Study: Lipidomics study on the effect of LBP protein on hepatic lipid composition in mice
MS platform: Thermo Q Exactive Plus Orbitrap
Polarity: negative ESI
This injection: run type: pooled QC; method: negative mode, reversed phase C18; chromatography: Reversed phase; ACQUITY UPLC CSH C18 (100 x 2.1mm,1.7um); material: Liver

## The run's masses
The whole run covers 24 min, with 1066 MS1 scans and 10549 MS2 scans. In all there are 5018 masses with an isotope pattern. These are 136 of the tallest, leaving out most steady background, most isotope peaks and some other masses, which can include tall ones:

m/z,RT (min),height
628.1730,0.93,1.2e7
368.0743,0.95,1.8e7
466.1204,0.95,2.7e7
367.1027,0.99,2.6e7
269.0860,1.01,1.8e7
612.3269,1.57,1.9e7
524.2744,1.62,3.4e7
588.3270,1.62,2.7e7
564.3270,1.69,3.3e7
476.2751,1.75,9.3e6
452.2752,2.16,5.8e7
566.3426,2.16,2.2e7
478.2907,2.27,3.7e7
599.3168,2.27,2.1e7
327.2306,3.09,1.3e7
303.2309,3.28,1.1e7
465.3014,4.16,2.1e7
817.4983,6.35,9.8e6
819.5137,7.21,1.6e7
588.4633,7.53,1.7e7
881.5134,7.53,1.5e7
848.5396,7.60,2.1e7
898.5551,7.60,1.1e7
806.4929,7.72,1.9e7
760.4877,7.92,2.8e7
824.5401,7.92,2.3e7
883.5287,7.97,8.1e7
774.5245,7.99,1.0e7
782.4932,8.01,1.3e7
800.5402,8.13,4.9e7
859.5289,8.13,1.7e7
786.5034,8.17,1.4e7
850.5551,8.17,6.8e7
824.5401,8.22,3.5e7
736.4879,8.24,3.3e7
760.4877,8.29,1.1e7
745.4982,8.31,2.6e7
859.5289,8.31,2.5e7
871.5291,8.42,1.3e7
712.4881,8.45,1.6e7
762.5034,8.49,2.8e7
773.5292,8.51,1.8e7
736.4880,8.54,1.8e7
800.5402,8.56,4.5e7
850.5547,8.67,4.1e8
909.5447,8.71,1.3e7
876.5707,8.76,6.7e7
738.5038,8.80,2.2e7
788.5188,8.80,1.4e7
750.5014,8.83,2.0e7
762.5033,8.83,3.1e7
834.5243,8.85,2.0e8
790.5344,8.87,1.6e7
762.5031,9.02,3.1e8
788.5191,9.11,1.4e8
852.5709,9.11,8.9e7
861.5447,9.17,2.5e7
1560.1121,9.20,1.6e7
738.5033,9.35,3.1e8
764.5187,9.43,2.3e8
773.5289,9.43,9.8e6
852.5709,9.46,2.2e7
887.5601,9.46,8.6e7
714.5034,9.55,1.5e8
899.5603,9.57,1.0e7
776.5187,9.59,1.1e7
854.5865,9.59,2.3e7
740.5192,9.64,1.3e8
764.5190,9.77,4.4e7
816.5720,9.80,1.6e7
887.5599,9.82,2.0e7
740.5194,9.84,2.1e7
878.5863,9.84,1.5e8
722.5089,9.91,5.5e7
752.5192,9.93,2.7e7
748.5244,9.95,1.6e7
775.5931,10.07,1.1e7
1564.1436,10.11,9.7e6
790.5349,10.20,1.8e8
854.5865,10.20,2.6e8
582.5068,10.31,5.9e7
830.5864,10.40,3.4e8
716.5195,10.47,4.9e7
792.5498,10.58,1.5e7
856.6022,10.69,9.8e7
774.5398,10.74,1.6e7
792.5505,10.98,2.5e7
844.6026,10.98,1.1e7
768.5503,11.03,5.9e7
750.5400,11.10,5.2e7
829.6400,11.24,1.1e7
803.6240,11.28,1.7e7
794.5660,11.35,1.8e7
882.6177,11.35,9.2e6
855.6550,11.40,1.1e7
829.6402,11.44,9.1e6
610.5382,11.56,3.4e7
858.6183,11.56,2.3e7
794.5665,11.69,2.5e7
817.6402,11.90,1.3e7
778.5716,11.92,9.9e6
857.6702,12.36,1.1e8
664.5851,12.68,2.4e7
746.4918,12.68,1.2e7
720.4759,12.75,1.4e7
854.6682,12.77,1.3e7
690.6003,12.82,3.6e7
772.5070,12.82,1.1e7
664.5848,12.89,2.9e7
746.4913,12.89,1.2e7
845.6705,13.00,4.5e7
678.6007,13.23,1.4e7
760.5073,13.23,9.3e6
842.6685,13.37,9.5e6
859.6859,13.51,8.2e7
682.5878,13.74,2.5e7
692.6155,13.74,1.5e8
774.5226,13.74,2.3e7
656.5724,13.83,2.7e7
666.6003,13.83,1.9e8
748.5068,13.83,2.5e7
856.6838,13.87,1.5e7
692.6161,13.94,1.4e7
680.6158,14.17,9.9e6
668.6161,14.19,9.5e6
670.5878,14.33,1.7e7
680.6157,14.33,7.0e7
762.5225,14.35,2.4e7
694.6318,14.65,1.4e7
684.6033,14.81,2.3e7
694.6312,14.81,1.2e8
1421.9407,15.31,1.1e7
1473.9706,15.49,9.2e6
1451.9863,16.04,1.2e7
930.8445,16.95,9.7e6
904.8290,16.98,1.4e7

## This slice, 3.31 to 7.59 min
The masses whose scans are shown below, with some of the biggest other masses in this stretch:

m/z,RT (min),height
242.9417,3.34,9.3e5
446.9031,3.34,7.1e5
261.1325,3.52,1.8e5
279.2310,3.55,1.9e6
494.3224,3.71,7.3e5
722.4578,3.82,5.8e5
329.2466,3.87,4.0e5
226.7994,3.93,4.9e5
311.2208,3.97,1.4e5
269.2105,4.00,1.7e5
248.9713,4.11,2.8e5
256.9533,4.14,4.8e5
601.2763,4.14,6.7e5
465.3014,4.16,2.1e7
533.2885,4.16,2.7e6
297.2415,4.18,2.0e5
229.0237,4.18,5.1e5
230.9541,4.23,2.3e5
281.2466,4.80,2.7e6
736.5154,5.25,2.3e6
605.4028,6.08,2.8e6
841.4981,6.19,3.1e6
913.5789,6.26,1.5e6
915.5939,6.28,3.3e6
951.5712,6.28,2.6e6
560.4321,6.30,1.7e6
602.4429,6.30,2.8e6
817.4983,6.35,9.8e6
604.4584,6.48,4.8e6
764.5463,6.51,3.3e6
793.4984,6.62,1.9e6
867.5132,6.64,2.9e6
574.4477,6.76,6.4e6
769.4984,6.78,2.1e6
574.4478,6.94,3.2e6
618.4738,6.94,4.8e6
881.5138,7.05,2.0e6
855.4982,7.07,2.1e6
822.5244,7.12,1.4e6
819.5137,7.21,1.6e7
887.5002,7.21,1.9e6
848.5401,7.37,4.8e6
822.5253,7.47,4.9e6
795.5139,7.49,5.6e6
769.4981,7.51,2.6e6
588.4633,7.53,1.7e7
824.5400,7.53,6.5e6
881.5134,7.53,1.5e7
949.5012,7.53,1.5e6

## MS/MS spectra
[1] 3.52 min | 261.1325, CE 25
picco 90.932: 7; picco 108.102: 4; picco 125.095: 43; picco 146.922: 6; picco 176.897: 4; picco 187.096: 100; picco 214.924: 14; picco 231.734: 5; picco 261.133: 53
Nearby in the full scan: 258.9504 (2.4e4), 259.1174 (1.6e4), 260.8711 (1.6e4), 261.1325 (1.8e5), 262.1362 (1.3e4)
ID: Tentative composition C12H21O6-.
Assigned peaks: 261.133 C12H21O6- (precursor) | 187.096 C9H15O4- (C3H6O2 lost) | 125.095 C8H13O- (C4H8O5 lost)

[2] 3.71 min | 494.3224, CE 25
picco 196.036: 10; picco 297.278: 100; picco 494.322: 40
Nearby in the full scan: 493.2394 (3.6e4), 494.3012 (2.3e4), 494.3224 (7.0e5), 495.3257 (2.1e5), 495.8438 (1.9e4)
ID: Fragments are those of a lysophosphatidylethanolamine. Mass fits LPE 19:0, C24H50NO7P, as [M-H]-.
Assigned peaks: 494.322 C24H49NO7P- (precursor) | 297.278 C19H37O2- (C5H12NO5P lost) | 196.036 C5H11NO5P-

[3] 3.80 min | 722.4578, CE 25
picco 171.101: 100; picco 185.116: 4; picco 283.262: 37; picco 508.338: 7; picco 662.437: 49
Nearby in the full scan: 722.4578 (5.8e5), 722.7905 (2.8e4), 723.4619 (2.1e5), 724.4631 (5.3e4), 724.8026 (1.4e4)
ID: C36H69NO11P-; most likely C35H68NO9P as [M+HCOO]-. No structure assigned. Class: Glycerophospholipids.
Assigned peaks: 662.437 C34H65NO9P- (C2H4O2 lost) | 508.338 C25H51NO7P- | 283.262 C18H35O2- | 185.116 C10H17O3- | 171.101 C9H15O3-

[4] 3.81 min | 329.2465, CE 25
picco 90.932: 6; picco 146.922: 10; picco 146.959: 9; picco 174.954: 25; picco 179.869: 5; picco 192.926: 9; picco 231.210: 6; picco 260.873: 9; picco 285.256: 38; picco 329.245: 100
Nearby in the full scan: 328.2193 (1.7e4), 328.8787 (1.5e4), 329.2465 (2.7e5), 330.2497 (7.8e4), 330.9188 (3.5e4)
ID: Tentative composition C22H33O2-.

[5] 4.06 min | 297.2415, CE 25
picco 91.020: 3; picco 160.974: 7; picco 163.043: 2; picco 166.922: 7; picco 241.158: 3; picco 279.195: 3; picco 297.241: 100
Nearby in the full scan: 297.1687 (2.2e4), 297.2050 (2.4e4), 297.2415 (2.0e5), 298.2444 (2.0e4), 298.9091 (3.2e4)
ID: Reads as inorganic or metal-containing ion.

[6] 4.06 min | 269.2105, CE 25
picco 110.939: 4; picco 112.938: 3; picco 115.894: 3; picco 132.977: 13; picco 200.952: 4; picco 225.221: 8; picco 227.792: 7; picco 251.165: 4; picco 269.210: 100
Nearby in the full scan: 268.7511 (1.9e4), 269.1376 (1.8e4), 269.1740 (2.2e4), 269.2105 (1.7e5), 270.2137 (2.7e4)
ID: Tentative composition C16H29O3-.

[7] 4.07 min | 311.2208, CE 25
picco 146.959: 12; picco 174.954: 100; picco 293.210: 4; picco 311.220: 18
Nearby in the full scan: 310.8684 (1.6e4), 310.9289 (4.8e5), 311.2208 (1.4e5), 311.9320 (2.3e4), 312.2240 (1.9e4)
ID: Tentative composition C18H31O4-. This spectrum alone may not be enough to confirm it. Much of the strong signal is not assigned to this ion. The spectrum may be mixed.

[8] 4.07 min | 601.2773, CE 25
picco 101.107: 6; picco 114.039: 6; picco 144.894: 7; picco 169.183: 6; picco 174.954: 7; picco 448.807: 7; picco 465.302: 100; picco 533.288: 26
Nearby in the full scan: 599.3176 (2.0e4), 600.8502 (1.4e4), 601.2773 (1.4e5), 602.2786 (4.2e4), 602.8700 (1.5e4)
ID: Formula candidates: C28H47N2O8P2-, score 0.09. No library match.

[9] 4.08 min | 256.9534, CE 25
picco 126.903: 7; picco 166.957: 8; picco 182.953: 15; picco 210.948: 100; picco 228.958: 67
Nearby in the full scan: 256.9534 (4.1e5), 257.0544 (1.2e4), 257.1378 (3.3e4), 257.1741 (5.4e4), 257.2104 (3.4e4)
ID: Reads as inorganic or metal-containing ion.

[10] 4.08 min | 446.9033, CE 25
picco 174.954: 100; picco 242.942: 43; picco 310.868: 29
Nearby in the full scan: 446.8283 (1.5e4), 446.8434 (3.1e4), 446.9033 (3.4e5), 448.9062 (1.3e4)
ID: Reads as inorganic or metal-containing ion.

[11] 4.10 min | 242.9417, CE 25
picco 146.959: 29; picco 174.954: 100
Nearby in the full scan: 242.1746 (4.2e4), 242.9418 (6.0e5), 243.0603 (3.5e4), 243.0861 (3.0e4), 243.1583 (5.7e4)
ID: Reads as inorganic or metal-containing ion. This scan alone may not settle the call.

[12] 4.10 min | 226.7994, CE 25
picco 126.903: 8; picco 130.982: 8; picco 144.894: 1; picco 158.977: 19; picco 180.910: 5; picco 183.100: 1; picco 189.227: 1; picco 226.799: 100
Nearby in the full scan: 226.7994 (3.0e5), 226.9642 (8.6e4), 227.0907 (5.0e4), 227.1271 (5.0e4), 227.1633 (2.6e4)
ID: Reads as inorganic or metal-containing ion.

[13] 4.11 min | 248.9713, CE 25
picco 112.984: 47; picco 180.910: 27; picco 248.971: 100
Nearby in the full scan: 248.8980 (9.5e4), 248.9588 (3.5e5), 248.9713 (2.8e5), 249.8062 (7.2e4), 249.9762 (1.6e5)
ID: Reads as inorganic or metal-containing ion. This scan alone may not settle the call. The spectrum may be mixed.

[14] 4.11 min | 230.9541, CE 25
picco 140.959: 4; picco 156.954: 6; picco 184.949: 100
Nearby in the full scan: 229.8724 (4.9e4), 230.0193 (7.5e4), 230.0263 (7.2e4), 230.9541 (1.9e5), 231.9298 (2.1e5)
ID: Reads as inorganic or metal-containing ion.

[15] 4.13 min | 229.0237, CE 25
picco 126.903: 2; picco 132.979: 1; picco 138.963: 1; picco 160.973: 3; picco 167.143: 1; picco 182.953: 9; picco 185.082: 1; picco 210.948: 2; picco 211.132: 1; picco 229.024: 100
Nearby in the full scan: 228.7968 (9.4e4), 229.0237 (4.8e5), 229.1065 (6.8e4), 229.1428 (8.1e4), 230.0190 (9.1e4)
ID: Reads as inorganic or metal-containing ion.

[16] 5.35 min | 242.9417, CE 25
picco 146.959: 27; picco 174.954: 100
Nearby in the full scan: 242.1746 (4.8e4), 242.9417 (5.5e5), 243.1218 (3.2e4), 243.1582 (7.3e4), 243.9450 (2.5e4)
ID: Reads as inorganic or metal-containing ion. This scan alone may not settle the call.

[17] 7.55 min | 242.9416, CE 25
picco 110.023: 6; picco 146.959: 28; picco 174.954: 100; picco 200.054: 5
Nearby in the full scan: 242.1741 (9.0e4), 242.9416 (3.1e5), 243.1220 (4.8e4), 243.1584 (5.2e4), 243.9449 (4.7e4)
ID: Reads as inorganic or metal-containing ion. This scan alone may not settle the call.

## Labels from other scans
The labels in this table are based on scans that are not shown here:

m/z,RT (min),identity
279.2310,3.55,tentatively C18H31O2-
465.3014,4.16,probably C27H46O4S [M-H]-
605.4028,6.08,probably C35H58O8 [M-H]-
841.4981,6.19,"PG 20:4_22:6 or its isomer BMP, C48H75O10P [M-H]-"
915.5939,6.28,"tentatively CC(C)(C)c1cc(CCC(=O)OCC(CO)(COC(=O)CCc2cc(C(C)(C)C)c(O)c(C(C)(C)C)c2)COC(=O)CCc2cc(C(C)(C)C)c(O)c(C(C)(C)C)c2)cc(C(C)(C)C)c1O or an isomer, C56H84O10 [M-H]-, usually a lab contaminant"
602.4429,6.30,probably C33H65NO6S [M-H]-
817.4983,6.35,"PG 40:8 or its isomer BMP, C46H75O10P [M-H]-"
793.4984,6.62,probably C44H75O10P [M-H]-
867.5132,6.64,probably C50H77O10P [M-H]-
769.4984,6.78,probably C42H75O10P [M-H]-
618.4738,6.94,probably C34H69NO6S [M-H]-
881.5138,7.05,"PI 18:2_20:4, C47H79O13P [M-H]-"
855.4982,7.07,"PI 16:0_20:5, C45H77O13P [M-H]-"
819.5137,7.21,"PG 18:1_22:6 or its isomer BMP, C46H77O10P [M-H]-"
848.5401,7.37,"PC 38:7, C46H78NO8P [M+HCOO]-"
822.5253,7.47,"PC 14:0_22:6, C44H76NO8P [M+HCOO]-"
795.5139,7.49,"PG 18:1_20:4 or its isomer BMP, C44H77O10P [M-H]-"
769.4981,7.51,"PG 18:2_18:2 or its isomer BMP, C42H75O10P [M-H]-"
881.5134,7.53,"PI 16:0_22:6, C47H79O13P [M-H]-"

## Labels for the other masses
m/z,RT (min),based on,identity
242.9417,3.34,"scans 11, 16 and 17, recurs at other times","probably an inorganic or metal-containing ion (perhaps background, or a peak's tail)"
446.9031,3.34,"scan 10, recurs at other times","probably an inorganic or metal-containing ion (perhaps background, or a peak's tail)"
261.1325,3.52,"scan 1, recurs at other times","tentatively C12H21O6- (perhaps background, or a peak's tail)"
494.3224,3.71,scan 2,"LPE 19:0, C24H50NO7P [M-H]-"
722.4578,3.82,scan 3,probably C35H68NO9P [M+HCOO]-
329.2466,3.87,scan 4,tentatively C22H33O2-
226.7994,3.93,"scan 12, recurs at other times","probably an inorganic or metal-containing ion (perhaps background, or a peak's tail)"
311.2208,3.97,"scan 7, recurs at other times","tentatively C18H31O4- (the spectrum may be mixed) (perhaps background, or a peak's tail)"
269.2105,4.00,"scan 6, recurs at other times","tentatively C16H29O3- (perhaps background, or a peak's tail)"
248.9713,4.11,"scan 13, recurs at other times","probably an inorganic or metal-containing ion (perhaps background, or a peak's tail)"
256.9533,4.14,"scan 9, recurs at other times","probably an inorganic or metal-containing ion (perhaps background, or a peak's tail)"
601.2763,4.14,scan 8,unknown
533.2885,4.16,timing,probably [M-H+HCOONa]- of the molecule that gives 465.3014 (C27H46O4S)
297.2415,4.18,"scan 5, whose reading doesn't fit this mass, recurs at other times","unknown (perhaps background, or a peak's tail)"
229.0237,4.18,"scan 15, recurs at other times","probably an inorganic or metal-containing ion (perhaps background, or a peak's tail)"
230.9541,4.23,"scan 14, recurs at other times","probably an inorganic or metal-containing ion (perhaps background, or a peak's tail)"
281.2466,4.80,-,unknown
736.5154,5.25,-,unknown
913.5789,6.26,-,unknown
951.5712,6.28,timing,"probably [M+Cl]- of the molecule that gives 915.5939 (C56H84O10), usually a lab contaminant"
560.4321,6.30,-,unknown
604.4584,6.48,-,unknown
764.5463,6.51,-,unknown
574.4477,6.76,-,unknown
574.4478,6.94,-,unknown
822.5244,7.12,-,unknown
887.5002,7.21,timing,probably [M-H+HCOONa]- of the molecule that gives 819.5137 (PG 18:1_22:6 or its isomer BMP)
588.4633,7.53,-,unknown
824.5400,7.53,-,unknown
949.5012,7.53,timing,probably [M-H+HCOONa]- of the molecule that gives 881.5134 (PI 16:0_22:6)

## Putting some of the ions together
- At 4.16 min, 2 masses probably come from one molecule, C27H46O4S: 465.3014 [M-H]- and 533.2885 [M-H+HCOONa]-.
- At 6.28 min, 2 masses probably come from one molecule, tentatively CC(C)(C)c1cc(CCC(=O)OCC(CO)(COC(=O)CCc2cc(C(C)(C)C)c(O)c(C(C)(C)C)c2)COC(=O)CCc2cc(C(C)(C)C)c(O)c(C(C)(C)C)c2)cc(C(C)(C)C)c1O or an isomer (C56H84O10), usually a lab contaminant: 915.5939 [M-H]- and 951.5712 [M+Cl]-.
- At 7.21 min, 2 masses probably come from one molecule, PG 18:1_22:6 or its isomer BMP (C46H77O10P): 819.5137 [M-H]- and 887.5002 [M-H+HCOONa]-.
- At 7.53 min, 2 masses probably come from one molecule, PI 16:0_22:6 (C47H79O13P): 881.5134 [M-H]- and 949.5012 [M-H+HCOONa]-.